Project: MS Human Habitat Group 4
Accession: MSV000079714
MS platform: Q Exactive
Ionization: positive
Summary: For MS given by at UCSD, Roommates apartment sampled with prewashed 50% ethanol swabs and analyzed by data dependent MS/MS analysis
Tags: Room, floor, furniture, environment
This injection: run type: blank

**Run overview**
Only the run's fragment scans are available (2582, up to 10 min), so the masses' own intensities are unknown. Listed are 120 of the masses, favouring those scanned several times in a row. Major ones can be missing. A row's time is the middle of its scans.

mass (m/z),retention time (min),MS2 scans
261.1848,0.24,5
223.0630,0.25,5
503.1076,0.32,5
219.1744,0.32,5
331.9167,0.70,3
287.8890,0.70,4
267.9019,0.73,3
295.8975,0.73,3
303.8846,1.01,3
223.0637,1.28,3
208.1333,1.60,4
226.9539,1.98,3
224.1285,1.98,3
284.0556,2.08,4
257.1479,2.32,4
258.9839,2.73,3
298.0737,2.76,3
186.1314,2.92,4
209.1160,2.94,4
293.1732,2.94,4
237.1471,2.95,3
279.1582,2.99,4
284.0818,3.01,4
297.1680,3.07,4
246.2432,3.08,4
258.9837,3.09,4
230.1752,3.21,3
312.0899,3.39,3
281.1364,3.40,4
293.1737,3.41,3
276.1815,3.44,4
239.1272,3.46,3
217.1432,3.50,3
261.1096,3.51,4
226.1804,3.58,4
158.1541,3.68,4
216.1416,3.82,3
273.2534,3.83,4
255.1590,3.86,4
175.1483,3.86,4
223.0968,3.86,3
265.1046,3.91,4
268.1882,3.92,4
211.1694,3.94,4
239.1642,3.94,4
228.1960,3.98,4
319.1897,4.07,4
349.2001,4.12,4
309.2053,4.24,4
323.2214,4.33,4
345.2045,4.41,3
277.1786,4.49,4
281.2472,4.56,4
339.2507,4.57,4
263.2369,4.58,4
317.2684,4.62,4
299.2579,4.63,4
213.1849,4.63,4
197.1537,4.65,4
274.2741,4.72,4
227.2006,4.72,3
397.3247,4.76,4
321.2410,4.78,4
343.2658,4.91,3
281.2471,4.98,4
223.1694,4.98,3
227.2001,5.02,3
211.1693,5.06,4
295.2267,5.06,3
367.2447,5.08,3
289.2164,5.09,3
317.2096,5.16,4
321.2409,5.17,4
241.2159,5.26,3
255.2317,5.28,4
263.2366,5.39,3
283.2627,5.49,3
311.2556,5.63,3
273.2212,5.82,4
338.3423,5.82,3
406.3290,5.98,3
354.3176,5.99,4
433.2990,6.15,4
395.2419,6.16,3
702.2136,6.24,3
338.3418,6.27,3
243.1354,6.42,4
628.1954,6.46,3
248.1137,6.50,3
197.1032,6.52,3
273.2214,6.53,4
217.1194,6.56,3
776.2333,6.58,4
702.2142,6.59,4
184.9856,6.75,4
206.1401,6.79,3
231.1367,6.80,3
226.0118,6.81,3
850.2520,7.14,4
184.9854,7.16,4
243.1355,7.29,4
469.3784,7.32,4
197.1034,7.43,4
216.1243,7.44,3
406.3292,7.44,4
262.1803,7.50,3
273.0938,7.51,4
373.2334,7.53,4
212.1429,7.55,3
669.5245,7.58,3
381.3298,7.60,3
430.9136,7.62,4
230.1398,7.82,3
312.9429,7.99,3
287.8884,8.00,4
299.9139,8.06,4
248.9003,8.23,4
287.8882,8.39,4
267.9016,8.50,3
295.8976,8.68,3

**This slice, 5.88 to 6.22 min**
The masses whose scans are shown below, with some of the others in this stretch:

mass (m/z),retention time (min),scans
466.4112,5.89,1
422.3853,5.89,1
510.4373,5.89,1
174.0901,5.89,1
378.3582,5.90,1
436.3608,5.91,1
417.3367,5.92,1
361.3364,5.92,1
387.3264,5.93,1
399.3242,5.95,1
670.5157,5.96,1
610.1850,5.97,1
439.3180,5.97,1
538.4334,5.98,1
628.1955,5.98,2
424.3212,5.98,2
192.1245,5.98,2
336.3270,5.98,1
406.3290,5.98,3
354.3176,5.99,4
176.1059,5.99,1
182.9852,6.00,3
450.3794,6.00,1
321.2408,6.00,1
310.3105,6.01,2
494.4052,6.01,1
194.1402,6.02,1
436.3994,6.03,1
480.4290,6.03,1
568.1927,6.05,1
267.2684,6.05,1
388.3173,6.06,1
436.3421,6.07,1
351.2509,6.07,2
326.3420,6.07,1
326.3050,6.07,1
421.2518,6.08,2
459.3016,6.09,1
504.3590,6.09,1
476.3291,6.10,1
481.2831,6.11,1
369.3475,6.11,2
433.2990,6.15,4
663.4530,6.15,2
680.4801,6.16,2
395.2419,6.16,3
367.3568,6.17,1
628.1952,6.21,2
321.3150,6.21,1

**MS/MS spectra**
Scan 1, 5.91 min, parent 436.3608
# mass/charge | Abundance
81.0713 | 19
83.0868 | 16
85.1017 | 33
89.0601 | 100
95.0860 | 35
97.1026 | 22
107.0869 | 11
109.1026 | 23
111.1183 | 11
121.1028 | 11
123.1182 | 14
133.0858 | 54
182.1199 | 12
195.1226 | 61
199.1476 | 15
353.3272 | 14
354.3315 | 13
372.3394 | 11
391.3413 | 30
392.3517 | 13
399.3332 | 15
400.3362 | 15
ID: Ranked ion formulas (unconfirmed): C23H50NO6+, score 0.33. Precursor loses CH3NO to 391.3413. Fragments with one fitting formula: 95.0860 C7H11+, 89.0601 C4H9O2+, 85.1017 C6H13+. Possible markers: 89.0601 (polyethylene glycol unit).

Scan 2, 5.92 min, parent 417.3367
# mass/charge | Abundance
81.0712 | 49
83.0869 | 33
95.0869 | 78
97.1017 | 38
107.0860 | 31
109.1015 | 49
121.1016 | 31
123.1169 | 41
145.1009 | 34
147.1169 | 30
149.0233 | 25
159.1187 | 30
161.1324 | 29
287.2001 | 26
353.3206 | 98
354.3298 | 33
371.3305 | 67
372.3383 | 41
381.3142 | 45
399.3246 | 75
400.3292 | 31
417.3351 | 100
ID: Likely formula C27H44O3 ([M+H]+, ion C27H45O3+). Likely class: Steroids and steroid derivatives.
Peak assignments: 417.3351 C27H45O3+ (precursor) | 399.3246 C27H43O2+ (loss of H2O) | 381.3142 C27H41O+ (loss of 2 H2O) | 372.3383 C26H44O+• | 371.3305 C26H43O+ (loss of CH2O2) | 354.3298 C26H42+• | 353.3206 C26H41+ (loss of CH2O2 + H2O) | 287.2001 C19H27O2+ (loss of C8H18O) | 161.1324 C12H17+ | 149.0233 C8H5O3+ | 147.1169 C11H15+ | 145.1009 C11H13+ | 123.1169 C9H15+ | 121.1016 C9H13+ | 109.1015 C8H13+ | 107.0860 C8H11+ | 97.1017 C7H13+

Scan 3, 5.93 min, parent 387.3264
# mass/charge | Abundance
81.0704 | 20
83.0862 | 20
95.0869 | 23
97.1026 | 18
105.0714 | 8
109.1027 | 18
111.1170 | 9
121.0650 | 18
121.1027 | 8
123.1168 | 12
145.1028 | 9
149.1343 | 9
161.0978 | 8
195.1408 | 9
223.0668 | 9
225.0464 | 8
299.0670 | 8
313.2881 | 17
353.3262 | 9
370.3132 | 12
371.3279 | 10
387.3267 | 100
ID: Tentative composition C26H43O2+.

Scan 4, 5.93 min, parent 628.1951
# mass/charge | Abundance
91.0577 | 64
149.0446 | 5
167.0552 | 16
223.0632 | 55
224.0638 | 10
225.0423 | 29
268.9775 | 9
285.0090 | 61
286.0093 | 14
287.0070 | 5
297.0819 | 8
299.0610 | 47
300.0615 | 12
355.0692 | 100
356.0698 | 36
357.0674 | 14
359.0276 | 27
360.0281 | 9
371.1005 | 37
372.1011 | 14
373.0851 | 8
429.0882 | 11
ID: Reads as siloxane background ion.

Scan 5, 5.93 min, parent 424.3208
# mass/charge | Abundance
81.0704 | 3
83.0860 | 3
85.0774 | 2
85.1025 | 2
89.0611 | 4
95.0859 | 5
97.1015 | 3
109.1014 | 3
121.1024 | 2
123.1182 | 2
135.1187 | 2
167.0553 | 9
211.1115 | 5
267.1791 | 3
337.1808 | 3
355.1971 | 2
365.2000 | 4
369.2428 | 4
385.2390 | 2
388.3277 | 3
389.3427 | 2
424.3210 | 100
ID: Fragments with one fitting formula: 109.1014 C8H13+, 97.1015 C7H13+, 95.0859 C7H11+, 83.0860 C6H11+, 81.0704 C6H9+.

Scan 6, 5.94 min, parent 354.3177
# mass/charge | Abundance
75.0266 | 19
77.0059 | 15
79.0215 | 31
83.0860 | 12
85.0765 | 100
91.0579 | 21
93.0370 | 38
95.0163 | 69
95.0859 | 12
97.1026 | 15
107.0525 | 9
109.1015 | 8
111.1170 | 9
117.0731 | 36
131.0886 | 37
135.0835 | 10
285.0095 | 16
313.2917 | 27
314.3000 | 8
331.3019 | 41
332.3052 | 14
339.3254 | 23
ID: Fragments with one fitting formula: 111.1170 C8H15+, 109.1015 C8H13+, 95.0859 C7H11+, 85.0765 C4H9N2+, 83.0860 C6H11+.

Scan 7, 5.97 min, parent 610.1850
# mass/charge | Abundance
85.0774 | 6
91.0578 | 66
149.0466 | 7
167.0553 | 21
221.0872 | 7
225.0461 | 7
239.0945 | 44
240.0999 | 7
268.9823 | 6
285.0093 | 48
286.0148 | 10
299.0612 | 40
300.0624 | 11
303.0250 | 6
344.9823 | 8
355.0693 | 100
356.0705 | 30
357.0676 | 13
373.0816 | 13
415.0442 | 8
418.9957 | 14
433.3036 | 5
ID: Reads as siloxane background ion.

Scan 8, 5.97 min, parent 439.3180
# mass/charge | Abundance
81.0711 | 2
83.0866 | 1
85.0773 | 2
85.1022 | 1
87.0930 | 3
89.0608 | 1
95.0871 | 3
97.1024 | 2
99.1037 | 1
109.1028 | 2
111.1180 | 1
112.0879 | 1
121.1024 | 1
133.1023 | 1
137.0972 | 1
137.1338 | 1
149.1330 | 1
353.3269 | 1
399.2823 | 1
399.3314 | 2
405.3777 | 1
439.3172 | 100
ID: Appears at about the same time as scan 2, and the two masses fit one molecule, C27H44O3, as [M+H]+ there and [M+Na]+ here. That would make the ion C27H44NaO3+.

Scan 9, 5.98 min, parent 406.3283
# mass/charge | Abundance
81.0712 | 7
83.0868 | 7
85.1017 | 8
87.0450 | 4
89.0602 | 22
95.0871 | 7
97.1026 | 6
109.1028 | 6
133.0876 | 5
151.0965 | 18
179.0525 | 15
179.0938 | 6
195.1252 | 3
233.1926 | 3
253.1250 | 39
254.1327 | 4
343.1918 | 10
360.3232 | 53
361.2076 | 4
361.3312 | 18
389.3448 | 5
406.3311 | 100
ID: Tentative composition C23H45NNaO3+. This ion alone may not settle the call.
Peak assignments: 406.3311 C23H45NNaO3+ (precursor) | 360.3232 C22H43NNaO+ (loss of CH2O2) | 87.0450 C4H7O2+ | 85.1017 C6H13+

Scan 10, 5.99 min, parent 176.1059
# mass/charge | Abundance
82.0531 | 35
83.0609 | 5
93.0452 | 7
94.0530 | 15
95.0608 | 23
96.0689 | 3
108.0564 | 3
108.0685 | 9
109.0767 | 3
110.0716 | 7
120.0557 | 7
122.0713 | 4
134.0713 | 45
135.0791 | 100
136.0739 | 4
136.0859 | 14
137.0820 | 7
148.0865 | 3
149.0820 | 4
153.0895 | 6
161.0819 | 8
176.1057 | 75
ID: Fragments with one fitting formula: 134.0713 C7H8N3+, 120.0557 C6H6N3+.

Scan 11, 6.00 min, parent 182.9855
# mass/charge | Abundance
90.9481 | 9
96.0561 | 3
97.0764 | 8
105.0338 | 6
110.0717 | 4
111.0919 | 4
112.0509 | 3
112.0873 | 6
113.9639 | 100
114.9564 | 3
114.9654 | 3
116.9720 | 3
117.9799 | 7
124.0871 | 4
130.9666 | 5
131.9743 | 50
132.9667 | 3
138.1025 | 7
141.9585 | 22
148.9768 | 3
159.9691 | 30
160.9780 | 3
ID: Reads as inorganic or metal-containing ion.

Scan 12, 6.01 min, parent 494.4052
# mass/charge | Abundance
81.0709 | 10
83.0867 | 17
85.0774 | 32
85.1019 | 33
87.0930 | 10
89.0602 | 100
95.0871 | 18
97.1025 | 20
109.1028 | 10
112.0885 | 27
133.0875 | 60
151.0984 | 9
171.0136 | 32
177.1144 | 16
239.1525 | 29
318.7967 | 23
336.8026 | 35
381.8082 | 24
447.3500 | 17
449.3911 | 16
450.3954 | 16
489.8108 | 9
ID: Tentative composition C26H56NO7+.

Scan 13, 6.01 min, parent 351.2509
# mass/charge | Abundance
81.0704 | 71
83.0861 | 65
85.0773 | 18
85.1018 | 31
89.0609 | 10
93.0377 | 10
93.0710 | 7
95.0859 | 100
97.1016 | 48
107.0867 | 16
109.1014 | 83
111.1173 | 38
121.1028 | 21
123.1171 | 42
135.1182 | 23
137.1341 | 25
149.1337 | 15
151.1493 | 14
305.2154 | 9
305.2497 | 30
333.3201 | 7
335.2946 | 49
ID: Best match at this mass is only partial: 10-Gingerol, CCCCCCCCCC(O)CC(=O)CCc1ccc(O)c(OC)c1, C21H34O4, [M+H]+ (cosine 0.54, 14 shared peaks). Ranked ion formulas (unconfirmed): C21H35O4+, score 0.27. Fragments with one fitting formula: 151.1493 C11H19+, 123.1171 C9H15+, 111.1173 C8H15+, 109.1014 C8H13+, 97.1016 C7H13+, 95.0859 C7H11+, 85.1018 C6H13+, 83.0861 C6H11+, 81.0704 C6H9+.

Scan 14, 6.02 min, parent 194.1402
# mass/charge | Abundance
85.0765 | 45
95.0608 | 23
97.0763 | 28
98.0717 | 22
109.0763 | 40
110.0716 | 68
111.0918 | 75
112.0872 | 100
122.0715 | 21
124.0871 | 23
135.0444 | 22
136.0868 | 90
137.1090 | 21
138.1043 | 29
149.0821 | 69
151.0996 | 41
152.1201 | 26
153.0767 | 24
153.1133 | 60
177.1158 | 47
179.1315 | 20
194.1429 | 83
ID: Ranked ion formulas (unconfirmed): C9H16N5+, score 0.86. If right, neutral C9H15N5, [M+H]+. Under C9H16N5+: assigned ions: 153.1133 C7H13N4+, 149.0821 C7H9N4+, 136.0868 C7H10N3+, 124.0871 C6H10N3+, 122.0715 C6H8N3+, 112.0872 C5H10N3+, 111.0918 C6H11N2+, 110.0716 C5H8N3+, 109.0763 C6H9N2+, 98.0717 C4H8N3+, 97.0763 C5H9N2+, 95.0608 C5H7N2+, 85.0765 C4H9N2+. Precursor loses C2H7N to 149.0821.

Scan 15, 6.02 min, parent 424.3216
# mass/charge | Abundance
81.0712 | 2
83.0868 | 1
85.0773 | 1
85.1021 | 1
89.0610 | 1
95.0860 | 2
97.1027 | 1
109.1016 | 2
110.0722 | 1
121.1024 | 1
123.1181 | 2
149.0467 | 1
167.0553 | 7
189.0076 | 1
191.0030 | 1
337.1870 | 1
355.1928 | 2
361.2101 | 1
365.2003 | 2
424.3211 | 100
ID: Fragments with one fitting formula: 109.1016 C8H13+, 95.0860 C7H11+, 85.1021 C6H13+.

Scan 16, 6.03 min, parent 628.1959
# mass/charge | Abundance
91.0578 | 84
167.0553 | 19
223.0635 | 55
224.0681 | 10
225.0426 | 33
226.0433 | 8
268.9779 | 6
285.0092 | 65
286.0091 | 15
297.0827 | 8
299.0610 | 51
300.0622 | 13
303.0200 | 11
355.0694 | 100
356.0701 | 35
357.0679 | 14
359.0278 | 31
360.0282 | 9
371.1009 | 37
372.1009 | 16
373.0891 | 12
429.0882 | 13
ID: Reads as siloxane background ion.

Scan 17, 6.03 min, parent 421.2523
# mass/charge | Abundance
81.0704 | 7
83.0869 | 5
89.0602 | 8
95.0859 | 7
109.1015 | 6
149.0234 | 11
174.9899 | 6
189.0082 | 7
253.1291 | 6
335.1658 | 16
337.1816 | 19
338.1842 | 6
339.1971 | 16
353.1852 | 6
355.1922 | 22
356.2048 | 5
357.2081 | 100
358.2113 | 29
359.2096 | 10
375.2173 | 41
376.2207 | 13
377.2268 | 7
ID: Fragments with one fitting formula: 109.1015 C8H13+, 95.0859 C7H11+, 89.0602 C4H9O2+, 81.0704 C6H9+.

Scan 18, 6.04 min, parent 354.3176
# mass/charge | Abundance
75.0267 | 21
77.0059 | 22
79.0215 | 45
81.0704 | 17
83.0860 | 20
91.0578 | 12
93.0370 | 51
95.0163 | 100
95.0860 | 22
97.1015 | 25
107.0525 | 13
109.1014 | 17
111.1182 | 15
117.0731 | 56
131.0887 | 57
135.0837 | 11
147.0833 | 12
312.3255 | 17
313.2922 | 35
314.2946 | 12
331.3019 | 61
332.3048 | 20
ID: Fragments with one fitting formula: 109.1014 C8H13+, 97.1015 C7H13+, 95.0860 C7H11+, 83.0860 C6H11+, 81.0704 C6H9+.

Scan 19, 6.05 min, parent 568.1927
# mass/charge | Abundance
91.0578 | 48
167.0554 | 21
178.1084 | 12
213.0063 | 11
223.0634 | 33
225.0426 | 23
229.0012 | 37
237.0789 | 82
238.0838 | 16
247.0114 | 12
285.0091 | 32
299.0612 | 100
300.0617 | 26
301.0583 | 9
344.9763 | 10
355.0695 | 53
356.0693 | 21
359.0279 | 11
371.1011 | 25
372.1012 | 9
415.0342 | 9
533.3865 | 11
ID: Reads as siloxane background ion.

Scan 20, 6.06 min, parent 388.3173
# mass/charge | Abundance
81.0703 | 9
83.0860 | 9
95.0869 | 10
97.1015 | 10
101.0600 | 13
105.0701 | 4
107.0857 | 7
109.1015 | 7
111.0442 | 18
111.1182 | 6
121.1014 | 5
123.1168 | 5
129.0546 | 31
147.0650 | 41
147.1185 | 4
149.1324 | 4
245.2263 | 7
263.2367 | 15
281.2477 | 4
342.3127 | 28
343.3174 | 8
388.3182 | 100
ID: Ranked ion formulas (unconfirmed): C20H42N3O4+, score 0.12. Precursor loses CH2O2 to 342.3127. Fragments with one fitting formula: 149.1324 C11H17+, 123.1168 C9H15+, 121.1014 C9H13+, 111.0442 C6H7O2+, 109.1015 C8H13+, 107.0857 C8H11+, 105.0701 C8H9+, 101.0600 C5H9O2+, 97.1015 C7H13+, 83.0860 C6H11+, 81.0703 C6H9+.

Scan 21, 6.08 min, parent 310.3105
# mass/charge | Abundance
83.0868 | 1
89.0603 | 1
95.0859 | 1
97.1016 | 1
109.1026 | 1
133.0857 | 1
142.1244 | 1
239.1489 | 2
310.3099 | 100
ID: Tentative composition C20H40NO+.

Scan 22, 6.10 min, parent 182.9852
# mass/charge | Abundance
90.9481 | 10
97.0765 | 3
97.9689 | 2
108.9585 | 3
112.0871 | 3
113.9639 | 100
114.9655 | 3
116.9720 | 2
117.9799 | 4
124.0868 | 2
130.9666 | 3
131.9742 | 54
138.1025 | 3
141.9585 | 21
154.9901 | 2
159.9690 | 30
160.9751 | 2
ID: Reads as inorganic or metal-containing ion.

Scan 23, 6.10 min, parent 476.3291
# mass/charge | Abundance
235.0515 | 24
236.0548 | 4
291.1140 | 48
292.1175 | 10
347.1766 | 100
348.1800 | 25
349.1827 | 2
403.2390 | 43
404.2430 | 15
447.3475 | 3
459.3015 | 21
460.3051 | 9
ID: Tentatively bis(2,4-ditert-butylphenyl) hydrogen phosphite, CC(C)(C)c1ccc(OP(O)Oc2ccc(C(C)(C)C)cc2C(C)(C)C)c(C(C)(C)C)c1 (C28H43O3P, [M+NH4]+). Likely class: Benzene and substituted derivatives.
Peak assignments: 459.3015 C28H44O3P+ (loss of NH3) | 403.2390 C24H36O3P+ (loss of C4H11N) | 347.1766 C20H28O3P+ (loss of C8H19N) | 291.1140 C16H20O3P+ (loss of C12H27N) | 235.0515 C12H12O3P+
Ranked candidates for C28H43O3P [M+NH4]+: bis(2,4-ditert-butylphenyl) hydrogen phosphite, CC(C)(C)c1ccc(OP(O)Oc2ccc(C(C)(C)C)cc2C(C)(C)C)c(C(C)(C)C)c1 (0.59) | none of these (0.41)

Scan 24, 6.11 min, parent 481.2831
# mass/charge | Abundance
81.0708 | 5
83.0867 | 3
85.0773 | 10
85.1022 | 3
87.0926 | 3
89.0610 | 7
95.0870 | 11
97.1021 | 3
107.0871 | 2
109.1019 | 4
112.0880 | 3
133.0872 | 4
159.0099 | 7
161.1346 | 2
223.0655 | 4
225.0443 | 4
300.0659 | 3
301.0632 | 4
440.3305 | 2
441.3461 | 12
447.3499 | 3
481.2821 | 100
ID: Appears at about the same time as scan 23, and together they fit one molecule, C28H43O3P, as [M+NH4]+ there and [M+Na]+ here. So this ion is probably C28H43NaO3P+.

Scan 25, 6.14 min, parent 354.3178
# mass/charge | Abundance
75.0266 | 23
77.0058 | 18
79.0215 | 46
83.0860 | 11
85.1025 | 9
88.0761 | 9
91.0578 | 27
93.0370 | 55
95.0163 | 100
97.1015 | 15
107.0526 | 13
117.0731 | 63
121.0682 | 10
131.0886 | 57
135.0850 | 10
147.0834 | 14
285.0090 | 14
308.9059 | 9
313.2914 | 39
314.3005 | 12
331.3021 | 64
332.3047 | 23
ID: Fragments with one fitting formula: 97.1015 C7H13+, 88.0761 C4H10NO+, 83.0860 C6H11+.

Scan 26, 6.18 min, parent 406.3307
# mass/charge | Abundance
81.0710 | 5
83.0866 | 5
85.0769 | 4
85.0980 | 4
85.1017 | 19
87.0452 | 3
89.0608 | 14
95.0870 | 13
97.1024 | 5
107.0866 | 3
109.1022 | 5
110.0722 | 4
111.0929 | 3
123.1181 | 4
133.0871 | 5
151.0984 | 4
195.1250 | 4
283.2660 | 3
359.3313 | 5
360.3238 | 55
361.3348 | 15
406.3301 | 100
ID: Tentative composition C25H44NO3+.

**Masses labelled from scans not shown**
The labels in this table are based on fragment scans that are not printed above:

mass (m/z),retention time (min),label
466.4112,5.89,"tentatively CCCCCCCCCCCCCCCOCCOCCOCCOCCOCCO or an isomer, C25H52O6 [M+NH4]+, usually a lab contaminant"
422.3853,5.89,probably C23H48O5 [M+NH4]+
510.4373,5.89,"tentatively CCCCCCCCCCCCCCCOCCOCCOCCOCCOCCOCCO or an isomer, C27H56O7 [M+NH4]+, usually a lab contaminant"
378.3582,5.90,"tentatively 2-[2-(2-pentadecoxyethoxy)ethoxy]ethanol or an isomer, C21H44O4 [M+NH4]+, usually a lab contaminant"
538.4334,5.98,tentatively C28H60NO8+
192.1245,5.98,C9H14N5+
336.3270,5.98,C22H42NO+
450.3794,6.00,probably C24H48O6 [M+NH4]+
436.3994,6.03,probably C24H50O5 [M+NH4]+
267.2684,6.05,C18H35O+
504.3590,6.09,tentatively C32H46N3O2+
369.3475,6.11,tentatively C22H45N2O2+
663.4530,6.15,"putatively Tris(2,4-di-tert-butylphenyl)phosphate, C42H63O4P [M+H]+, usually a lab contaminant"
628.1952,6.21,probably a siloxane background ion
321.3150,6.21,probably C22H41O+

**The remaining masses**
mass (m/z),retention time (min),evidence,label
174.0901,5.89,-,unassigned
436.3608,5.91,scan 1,unassigned
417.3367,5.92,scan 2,probably C27H44O3 [M+H]+
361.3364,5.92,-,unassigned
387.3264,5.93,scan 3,tentatively C26H43O2+
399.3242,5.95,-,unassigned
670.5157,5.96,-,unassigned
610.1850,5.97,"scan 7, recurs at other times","probably a siloxane background ion (perhaps background, or a peak's tail)"
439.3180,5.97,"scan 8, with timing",probably [M+Na]+ of the molecule that gives 417.3367 (C27H44O3)
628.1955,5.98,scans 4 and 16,probably a siloxane background ion
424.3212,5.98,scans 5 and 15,unassigned
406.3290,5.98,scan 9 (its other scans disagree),tentatively C23H45NNaO3+
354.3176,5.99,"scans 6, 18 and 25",unassigned
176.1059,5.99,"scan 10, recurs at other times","unassigned (perhaps background, or a peak's tail)"
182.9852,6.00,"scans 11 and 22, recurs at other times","probably an inorganic or metal-containing ion (perhaps background, or a peak's tail)"
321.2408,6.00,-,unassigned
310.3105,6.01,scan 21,tentatively C20H40NO+
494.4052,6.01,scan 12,tentatively C26H56NO7+
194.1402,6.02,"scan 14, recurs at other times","unassigned (perhaps background, or a peak's tail)"
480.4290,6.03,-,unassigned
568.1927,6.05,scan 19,probably a siloxane background ion
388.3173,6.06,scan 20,unassigned
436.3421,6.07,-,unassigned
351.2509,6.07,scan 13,unassigned
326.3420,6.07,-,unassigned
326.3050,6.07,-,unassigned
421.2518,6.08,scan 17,unassigned
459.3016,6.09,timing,"probably [M+H]+ of the molecule that gives 476.3291 (C28H43O3P), usually a lab contaminant"
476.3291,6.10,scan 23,"tentatively bis(2,4-ditert-butylphenyl) hydrogen phosphite, C28H43O3P [M+NH4]+, usually a lab contaminant"
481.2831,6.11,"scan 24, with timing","probably [M+Na]+ of the molecule that gives 476.3291 (C28H43O3P), usually a lab contaminant"
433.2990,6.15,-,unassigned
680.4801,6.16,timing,"probably [M+NH4]+ of the molecule that gives 663.4530 (putatively Tris(2,4-di-tert-butylphenyl)phosphate), usually a lab contaminant"
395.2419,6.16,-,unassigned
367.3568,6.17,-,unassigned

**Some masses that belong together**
- At 5.92 min, 2 masses probably come from one molecule, C27H44O3: 417.3367 [M+H]+ and 439.3180 [M+Na]+.
- At 6.10 min, 3 masses probably come from one molecule, tentatively bis(2,4-ditert-butylphenyl) hydrogen phosphite (C28H43O3P), usually a lab contaminant: 476.3291 [M+NH4]+, 459.3016 [M+H]+ and 481.2831 [M+Na]+.
- At 6.15 min, 2 masses probably come from one molecule, putatively Tris(2,4-di-tert-butylphenyl)phosphate (C42H63O4P), usually a lab contaminant: 663.4530 [M+H]+ and 680.4801 [M+NH4]+.